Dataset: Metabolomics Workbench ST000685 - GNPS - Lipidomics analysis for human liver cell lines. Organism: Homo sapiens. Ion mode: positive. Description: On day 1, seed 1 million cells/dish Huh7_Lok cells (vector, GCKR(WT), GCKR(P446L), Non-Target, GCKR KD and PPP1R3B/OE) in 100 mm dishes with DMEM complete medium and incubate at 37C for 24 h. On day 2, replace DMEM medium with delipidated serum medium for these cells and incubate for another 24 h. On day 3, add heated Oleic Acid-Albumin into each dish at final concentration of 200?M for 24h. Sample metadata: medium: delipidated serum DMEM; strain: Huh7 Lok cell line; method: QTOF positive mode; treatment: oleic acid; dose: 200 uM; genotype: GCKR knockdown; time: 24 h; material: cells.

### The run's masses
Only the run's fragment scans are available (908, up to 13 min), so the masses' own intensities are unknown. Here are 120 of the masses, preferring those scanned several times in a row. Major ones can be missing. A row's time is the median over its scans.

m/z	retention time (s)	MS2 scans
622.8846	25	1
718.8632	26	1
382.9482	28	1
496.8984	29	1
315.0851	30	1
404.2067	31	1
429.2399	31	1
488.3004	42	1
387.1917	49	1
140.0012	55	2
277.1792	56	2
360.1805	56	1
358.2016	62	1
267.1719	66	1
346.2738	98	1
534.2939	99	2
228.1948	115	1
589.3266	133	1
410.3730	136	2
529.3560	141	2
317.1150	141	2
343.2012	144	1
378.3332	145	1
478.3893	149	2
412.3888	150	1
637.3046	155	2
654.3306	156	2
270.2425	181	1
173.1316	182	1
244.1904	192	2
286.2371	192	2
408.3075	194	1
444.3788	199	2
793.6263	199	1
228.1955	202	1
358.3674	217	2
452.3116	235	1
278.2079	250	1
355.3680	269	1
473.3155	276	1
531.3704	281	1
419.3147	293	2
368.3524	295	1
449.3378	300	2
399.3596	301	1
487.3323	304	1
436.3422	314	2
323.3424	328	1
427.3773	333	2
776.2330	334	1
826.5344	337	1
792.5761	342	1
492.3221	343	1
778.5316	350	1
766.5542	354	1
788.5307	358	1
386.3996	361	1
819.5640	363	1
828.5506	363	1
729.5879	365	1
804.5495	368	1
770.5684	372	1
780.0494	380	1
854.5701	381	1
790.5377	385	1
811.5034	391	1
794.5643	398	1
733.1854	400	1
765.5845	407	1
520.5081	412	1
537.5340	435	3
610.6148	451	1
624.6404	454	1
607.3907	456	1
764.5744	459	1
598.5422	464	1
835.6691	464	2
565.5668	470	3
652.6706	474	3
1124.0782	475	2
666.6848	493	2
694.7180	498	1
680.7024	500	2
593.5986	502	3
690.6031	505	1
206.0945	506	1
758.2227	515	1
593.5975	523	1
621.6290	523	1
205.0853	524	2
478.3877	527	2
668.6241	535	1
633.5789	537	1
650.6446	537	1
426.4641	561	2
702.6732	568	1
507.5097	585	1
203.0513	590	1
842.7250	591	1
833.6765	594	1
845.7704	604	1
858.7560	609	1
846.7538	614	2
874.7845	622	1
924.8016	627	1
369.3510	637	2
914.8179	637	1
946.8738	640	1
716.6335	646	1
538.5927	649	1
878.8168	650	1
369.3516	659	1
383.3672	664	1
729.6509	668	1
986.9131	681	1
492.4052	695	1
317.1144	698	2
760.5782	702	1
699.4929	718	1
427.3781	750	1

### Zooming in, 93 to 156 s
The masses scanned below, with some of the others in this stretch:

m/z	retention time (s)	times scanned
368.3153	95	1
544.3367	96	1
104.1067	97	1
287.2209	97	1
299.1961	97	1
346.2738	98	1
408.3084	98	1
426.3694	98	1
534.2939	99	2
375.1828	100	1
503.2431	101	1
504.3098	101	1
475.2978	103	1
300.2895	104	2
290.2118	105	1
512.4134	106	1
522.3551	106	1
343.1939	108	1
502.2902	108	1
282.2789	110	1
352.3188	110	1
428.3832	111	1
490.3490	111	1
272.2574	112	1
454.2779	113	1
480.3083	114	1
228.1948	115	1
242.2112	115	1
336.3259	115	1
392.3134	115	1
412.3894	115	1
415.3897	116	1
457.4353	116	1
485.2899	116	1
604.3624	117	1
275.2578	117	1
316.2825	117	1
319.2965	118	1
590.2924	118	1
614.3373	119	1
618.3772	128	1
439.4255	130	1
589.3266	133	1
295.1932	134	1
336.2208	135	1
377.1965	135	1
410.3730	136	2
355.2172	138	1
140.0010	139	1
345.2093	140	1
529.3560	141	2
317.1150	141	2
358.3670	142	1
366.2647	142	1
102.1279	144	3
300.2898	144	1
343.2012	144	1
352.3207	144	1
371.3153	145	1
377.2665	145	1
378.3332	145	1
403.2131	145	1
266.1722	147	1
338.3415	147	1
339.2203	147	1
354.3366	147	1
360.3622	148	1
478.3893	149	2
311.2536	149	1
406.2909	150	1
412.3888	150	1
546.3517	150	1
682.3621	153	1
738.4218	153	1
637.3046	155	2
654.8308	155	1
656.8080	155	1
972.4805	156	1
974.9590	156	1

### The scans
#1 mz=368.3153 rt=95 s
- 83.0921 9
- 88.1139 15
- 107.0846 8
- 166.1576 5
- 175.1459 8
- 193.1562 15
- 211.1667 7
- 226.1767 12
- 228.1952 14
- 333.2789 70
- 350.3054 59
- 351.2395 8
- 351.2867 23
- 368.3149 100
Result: Ion C22H42NO3+, likely [M+H]+ of C22H41NO3; structure open.
Peak formulas, by exact mass: 368.3149 C22H42NO3+ (precursor); 351.2867 C22H39O3+; 350.3054 C22H40NO2+; 333.2789 C22H37O2+; 228.1952 C13H26NO2+; 166.1576 C11H20N+; 107.0846 C8H11+

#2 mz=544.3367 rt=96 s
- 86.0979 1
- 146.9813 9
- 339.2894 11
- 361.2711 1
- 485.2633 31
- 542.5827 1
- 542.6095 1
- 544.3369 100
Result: Ion C26H52NNaO7P+, likely [M+Na]+ of C26H52NO7P; structure open. Likely class: Glycerophospholipids.
Peak formulas, by exact mass: 544.3369 C26H52NNaO7P+ (precursor); 485.2633 C23H43NaO7P+; 339.2894 C21H39O3+; 146.9813 C2H5NaO4P+

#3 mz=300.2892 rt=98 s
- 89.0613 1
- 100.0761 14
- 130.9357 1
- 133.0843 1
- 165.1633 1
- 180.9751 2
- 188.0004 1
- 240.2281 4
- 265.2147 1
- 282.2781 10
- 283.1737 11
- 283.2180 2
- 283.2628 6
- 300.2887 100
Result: Ion C18H38NO2+, likely [M+H]+ of C18H37NO2; structure open.
Peak formulas, by exact mass: 300.2887 C18H38NO2+ (precursor); 283.2628 C18H35O2+; 282.2781 C18H36NO+; 100.0761 C5H10NO+

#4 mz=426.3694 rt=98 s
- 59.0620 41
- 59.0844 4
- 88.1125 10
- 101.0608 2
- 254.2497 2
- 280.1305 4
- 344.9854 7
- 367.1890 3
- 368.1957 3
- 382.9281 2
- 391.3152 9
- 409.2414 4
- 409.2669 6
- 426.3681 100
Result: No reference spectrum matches. Formula: undetermined. By mass alone: 88.1125 C5H14N+, 59.0844 C4H11+.

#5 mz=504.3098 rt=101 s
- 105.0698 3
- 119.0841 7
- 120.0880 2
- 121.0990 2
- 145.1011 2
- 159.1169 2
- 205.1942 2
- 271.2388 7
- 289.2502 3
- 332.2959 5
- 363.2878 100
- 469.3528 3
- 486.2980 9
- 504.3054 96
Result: Ion formula C25H47NO7P+; adduct and structure open. Likely class: Glycerophospholipids.
Peak formulas, by exact mass: 504.3054 C25H47NO7P+ (precursor); 486.2980 C25H45NO6P+; 363.2878 C23H39O3+; 332.2959 C22H38NO+

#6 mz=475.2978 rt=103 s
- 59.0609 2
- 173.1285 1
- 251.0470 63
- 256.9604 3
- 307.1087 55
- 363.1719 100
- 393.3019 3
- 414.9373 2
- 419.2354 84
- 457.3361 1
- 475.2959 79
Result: Ion C28H44O4P+, likely [M+H]+ of C28H43O4P; structure open.
Peak formulas, by exact mass: 475.2959 C28H44O4P+ (precursor); 419.2354 C24H36O4P+; 363.1719 C20H28O4P+; 307.1087 C16H20O4P+
Candidates for C28H43O4P [M+H]+, with the chance of each: bis(2,4-ditert-butylphenyl) hydrogen phosphate, CC(C)(C)c1ccc(OP(=O)(O)Oc2ccc(C(C)(C)C)cc2C(C)(C)C)c(C(C)(C)C)c1: 0.42; something else: 0.58

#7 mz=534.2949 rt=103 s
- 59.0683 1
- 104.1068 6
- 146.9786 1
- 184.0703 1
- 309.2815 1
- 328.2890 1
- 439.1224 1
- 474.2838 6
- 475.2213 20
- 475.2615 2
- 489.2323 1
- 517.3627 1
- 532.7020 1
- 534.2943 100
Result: Ion C24H50KNO7P+, likely [M+K]+ of C24H50NO7P; structure open.
Peak formulas, by exact mass: 534.2943 C24H50KNO7P+ (precursor); 475.2213 C21H41KO7P+; 104.1068 C5H14NO+

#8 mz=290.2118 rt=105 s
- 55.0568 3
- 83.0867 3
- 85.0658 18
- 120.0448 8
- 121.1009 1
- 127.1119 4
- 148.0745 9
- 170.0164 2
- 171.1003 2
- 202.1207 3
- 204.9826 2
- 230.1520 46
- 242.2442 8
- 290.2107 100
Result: Ion formula C18H28NO2+; adduct and structure open.
Peak formulas, by exact mass: 290.2107 C18H28NO2+ (precursor); 230.1520 C15H20NO+; 148.0745 C9H10NO+; 127.1119 C8H15O+; 120.0448 C7H6NO+; 85.0658 C5H9O+

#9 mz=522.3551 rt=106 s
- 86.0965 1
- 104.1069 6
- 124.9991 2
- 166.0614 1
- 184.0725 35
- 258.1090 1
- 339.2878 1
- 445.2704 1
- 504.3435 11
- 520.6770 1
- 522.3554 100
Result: Lipid: LPC 18:1 (C26H52NO7P, [M+H]+). Double-bond position and branching are not determined.
Peak formulas, by exact mass: 522.3554 C26H53NO7P+ (precursor); 504.3435 C26H51NO6P+; 339.2878 C21H39O3+; 184.0725 C5H15NO4P+; 124.9991 C2H6O4P+; 104.1069 C5H14NO+

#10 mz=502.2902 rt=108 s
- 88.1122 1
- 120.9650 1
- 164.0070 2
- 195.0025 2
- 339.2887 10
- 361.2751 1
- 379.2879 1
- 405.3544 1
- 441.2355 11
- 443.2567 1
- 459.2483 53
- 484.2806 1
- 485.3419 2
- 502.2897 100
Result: Lipid LPE 18:1 (C23H46NO7P, [M+Na]+), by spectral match. Belongs to lysophosphatidylethanolamine.
Peak formulas, by exact mass: 502.2897 C23H46NNaO7P+ (precursor); 459.2483 C21H41NaO7P+; 441.2355 C21H39NaO6P+; 195.0025 C3H9NaO6P+; 164.0070 C2H8NNaO4P+

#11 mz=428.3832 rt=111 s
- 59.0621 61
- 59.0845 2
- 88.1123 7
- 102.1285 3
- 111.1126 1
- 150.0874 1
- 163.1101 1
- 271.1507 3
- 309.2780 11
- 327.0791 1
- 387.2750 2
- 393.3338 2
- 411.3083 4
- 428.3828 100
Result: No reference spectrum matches. Formula: undetermined. By mass alone: 102.1285 C6H16N+, 88.1123 C5H14N+.

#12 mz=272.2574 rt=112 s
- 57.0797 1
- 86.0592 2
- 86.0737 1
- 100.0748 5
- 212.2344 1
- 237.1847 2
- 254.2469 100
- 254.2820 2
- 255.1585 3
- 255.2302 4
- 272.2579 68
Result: Best ion formula, uncertain: C16H34NO2+.
Peak formulas, by exact mass: 272.2579 C16H34NO2+ (precursor); 254.2469 C16H32NO+; 100.0748 C5H10NO+

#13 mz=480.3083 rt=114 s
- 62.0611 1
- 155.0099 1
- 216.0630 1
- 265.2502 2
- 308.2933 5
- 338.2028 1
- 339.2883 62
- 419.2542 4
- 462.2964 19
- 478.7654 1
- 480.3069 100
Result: Lipid: LPE 18:1 (C23H46NO7P, [M+H]+).
Peak formulas, by exact mass: 480.3069 C23H47NO7P+ (precursor); 462.2964 C23H45NO6P+; 419.2542 C21H40O6P+; 339.2883 C21H39O3+; 308.2933 C20H38NO+

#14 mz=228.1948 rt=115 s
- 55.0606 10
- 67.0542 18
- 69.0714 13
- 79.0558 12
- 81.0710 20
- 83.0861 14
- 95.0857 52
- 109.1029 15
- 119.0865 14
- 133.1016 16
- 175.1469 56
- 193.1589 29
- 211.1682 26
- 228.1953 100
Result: Ion formula C13H26NO2+; adduct and structure open.
Peak formulas, by exact mass: 228.1953 C13H26NO2+ (precursor); 211.1682 C13H23O2+; 193.1589 C13H21O+; 175.1469 C13H19+; 133.1016 C10H13+; 119.0865 C9H11+; 95.0857 C7H11+; 83.0861 C6H11+; 67.0542 C5H7+

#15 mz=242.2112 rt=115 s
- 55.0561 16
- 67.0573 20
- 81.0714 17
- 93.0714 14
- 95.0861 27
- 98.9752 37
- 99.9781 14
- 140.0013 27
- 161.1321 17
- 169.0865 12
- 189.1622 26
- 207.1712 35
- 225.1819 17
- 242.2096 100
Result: Ion formula C14H28NO2+; adduct and structure open.

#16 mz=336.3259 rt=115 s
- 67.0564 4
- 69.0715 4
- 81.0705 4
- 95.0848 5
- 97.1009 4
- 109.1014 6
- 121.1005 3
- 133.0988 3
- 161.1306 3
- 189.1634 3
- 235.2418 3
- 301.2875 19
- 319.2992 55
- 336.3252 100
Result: Ion formula C22H42NO+; adduct and structure open.
Peak formulas, by exact mass: 336.3252 C22H42NO+ (precursor); 319.2992 C22H39O+; 301.2875 C22H37+; 235.2418 C17H31+; 121.1005 C9H13+; 109.1014 C8H13+; 97.1009 C7H13+; 95.0848 C7H11+; 81.0705 C6H9+

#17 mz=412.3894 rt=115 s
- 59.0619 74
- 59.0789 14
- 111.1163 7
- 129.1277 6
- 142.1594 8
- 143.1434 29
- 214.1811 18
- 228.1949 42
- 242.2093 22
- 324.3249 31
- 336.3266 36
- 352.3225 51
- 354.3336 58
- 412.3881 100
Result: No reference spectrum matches. Formula: undetermined. By mass alone: 143.1434 C9H19O+, 142.1594 C9H20N+, 129.1277 C8H17O+, 111.1163 C8H15+.

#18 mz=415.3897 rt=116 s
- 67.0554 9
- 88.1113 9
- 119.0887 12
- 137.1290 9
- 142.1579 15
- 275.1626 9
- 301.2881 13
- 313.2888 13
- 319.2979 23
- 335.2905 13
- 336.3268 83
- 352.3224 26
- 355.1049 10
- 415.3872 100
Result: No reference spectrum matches. Formula candidates: C24H51N2O3+, score 0.20. By mass alone: 142.1579 C9H20N+, 88.1113 C5H14N+.

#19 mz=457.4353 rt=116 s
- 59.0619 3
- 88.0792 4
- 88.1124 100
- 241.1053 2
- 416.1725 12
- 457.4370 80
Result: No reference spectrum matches. Formula candidates: C27H57N2O3+, score 0.45. By mass alone: 88.1124 C5H14N+.

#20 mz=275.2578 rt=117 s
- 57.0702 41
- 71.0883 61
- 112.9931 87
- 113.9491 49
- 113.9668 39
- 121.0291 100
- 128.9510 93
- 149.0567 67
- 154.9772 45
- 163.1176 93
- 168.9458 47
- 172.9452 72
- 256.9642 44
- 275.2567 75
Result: Best ion formula, uncertain: C16H35O3+. This scan alone may not settle the call.

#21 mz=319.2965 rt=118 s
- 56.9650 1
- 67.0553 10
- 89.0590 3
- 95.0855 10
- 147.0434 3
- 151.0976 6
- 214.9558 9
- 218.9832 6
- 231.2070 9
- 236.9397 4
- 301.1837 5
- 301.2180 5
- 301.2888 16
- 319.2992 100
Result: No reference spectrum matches. Formula: undetermined. By mass alone: 95.0855 C7H11+, 89.0590 C4H9O2+, 67.0553 C5H7+. Often a marker: 89.0590 (polyethylene glycol unit); isomers are possible.

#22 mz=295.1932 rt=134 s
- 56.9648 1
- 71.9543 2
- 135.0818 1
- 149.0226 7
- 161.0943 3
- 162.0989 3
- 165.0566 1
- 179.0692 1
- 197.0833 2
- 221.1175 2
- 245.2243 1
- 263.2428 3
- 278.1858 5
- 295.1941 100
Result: Best ion formula, uncertain: C14H31O4S+.

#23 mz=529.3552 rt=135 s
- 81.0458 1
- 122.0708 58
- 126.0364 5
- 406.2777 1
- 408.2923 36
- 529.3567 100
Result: Ion C30H49N4O2S+, likely [M]+ of C30H49N4O2S; structure open.
Peak formulas, by exact mass: 529.3567 C30H49N4O2S+ (precursor); 408.2923 C24H42NO2S+; 126.0364 C6H8NS+; 122.0708 C6H8N3+
Candidates for C30H49N4O2S [M]+, with the chance of each: CCCCCCCCC=CCCCCCCCC(=O)OCCc1sc[n+](Cc2cnc(C)nc2N)c1C (in silico): 0.14; something else: 0.86

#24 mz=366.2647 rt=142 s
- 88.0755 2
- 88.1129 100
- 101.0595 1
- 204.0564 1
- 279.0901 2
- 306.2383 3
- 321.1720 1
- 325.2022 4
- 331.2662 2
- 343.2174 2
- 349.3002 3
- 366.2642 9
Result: Best ion formula, uncertain: C21H36NO4+.
Peak formulas, by exact mass: 366.2642 C21H36NO4+ (precursor); 88.1129 C5H14N+

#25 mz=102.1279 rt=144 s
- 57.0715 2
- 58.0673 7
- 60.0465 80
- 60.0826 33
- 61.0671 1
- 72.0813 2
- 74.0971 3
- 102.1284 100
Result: Best ion formula, uncertain: C6H16N+.

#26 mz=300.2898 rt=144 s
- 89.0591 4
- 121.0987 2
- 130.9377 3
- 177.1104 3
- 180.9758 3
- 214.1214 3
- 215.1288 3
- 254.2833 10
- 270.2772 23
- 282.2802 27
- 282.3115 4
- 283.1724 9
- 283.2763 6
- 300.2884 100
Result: Ion C18H38NO2+, likely [M+H]+ of C18H37NO2; structure open.
Peak formulas, by exact mass: 300.2884 C18H38NO2+ (precursor); 282.2802 C18H36NO+; 270.2772 C17H36NO+; 254.2833 C17H36N+

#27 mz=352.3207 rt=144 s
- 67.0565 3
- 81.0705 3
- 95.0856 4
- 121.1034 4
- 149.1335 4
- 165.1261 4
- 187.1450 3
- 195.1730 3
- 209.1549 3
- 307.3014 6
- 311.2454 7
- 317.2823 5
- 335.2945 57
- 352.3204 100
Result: Ion formula C22H42NO2+; adduct and structure open.
Peak formulas, by exact mass: 352.3204 C22H42NO2+ (precursor); 335.2945 C22H39O2+; 317.2823 C22H37O+; 195.1730 C13H23O+; 165.1261 C11H17O+; 95.0856 C7H11+; 81.0705 C6H9+

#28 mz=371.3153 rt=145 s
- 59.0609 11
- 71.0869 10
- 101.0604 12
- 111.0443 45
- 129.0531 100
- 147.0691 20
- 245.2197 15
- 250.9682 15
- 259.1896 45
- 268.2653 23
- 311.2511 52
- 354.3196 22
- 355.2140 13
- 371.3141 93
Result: Ion formula C22H43O4+; adduct and structure open. This scan alone may not settle the call.

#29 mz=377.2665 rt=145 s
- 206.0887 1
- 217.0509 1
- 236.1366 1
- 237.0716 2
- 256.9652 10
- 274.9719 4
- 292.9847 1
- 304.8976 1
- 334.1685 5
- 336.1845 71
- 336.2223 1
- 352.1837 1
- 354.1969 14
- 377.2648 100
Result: Ion formula C21H38NaO4+; adduct and structure open. This ion alone may not settle the call.

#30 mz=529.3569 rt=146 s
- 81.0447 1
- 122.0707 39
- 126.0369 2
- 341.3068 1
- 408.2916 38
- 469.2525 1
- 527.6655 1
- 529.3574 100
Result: Ion C30H49N4O2S+, likely [M]+ of C30H49N4O2S; structure open. Likely class: Diazines.
Peak formulas, by exact mass: 529.3574 C30H49N4O2S+ (precursor); 126.0369 C6H8NS+; 122.0707 C6H8N3+
Candidates for C30H49N4O2S [M]+, with the chance of each: CCCCCCCCC=CCCCCCCCC(=O)OCCc1sc[n+](Cc2cnc(C)nc2N)c1C (in silico): 0.14; something else: 0.86

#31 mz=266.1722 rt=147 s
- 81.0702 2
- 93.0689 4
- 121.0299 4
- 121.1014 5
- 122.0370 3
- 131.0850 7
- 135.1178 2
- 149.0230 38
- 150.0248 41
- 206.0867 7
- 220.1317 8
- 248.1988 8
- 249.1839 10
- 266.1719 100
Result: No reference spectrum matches. Formula: undetermined. Losses from the precursor: C2H6O to 220.1317. By mass alone: 81.0702 C6H9+.

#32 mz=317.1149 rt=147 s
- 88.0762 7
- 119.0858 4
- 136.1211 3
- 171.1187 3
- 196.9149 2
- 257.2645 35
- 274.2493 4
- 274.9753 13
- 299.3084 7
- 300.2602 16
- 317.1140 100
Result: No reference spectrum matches. Formula: undetermined. By mass alone: 119.0858 C9H11+, 88.0762 C4H10NO+.

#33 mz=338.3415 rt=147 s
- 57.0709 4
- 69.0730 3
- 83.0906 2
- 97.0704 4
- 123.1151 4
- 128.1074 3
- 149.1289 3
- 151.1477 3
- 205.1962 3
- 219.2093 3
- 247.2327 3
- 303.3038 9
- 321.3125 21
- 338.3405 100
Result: Tentatively the lipid FA 22:1 amide (C22H43NO, [M+H]+).
Peak formulas, by exact mass: 338.3405 C22H44NO+ (precursor); 321.3125 C22H41O+; 303.3038 C22H39+; 151.1477 C11H19+; 128.1074 C7H14NO+; 57.0709 C4H9+

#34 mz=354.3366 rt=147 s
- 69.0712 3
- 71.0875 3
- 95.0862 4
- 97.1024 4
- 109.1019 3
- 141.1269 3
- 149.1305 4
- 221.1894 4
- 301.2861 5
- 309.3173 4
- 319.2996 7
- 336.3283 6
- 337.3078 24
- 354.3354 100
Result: Ion formula C22H44NO2+; adduct and structure open.
Peak formulas, by exact mass: 354.3354 C22H44NO2+ (precursor); 337.3078 C22H41O2+; 319.2996 C22H39O+; 141.1269 C9H17O+; 109.1019 C8H13+; 95.0862 C7H11+

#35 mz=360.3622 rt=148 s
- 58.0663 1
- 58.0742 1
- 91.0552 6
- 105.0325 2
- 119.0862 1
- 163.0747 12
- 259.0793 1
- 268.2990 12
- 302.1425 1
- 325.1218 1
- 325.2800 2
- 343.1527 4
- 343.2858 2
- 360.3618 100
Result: Ion formula C25H46N+; adduct and structure open.

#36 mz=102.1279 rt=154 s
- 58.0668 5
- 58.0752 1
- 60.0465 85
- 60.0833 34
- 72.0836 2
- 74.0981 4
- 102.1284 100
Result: Best ion formula, uncertain: C6H16N+.

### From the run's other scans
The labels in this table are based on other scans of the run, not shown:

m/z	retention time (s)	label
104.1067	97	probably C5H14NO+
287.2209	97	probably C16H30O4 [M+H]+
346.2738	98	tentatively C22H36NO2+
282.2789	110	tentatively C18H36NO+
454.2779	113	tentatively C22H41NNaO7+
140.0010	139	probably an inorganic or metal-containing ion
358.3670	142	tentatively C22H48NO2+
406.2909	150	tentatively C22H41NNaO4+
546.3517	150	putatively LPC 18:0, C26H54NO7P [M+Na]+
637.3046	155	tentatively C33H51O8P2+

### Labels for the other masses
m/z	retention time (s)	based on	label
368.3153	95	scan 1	probably C22H41NO3 [M+H]+
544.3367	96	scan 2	probably C26H52NO7P [M+Na]+
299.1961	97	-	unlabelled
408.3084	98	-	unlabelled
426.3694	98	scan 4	unlabelled
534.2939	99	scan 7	probably C24H50NO7P [M+K]+
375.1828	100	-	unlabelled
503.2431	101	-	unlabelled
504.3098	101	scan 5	C25H47NO7P+
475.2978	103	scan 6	probably C28H43O4P [M+H]+
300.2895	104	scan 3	probably C18H37NO2 [M+H]+
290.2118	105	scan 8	C18H28NO2+
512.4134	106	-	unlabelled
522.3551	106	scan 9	LPC 18:1, C26H52NO7P [M+H]+
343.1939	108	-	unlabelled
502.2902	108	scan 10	putatively LPE 18:1, C23H46NO7P [M+Na]+
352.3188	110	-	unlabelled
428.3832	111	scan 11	unlabelled
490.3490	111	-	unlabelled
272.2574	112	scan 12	tentatively C16H34NO2+
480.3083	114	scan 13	LPE 18:1, C23H46NO7P [M+H]+
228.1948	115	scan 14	C13H26NO2+
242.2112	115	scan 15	probably C14H28NO2+
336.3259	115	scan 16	C22H42NO+
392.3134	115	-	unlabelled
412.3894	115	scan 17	unlabelled
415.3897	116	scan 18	unlabelled
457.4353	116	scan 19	unlabelled
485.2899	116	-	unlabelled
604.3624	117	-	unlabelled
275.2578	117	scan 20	tentatively C16H35O3+
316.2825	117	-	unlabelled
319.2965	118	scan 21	unlabelled
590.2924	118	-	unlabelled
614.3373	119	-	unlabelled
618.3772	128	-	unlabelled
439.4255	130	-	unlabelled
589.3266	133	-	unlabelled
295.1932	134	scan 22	tentatively C14H31O4S+
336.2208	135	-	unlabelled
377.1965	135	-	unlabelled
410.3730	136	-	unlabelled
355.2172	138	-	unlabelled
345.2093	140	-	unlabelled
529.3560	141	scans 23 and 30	probably C30H49N4O2S [M]+
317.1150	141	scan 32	unlabelled
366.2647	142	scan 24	tentatively C21H36NO4+
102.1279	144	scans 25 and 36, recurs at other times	tentatively C6H16N+ (perhaps background, or a peak's tail)
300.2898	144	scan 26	probably C18H37NO2 [M+H]+
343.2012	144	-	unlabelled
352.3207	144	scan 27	C22H42NO2+
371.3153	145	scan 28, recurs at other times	probably C22H43O4+ (perhaps background, or a peak's tail)
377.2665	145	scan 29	probably C21H38NaO4+
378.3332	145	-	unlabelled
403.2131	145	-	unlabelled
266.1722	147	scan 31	unlabelled
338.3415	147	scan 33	tentatively FA 22:1 amide, C22H43NO [M+H]+, usually a lab contaminant
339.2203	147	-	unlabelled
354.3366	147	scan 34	C22H44NO2+
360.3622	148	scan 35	probably C25H46N+
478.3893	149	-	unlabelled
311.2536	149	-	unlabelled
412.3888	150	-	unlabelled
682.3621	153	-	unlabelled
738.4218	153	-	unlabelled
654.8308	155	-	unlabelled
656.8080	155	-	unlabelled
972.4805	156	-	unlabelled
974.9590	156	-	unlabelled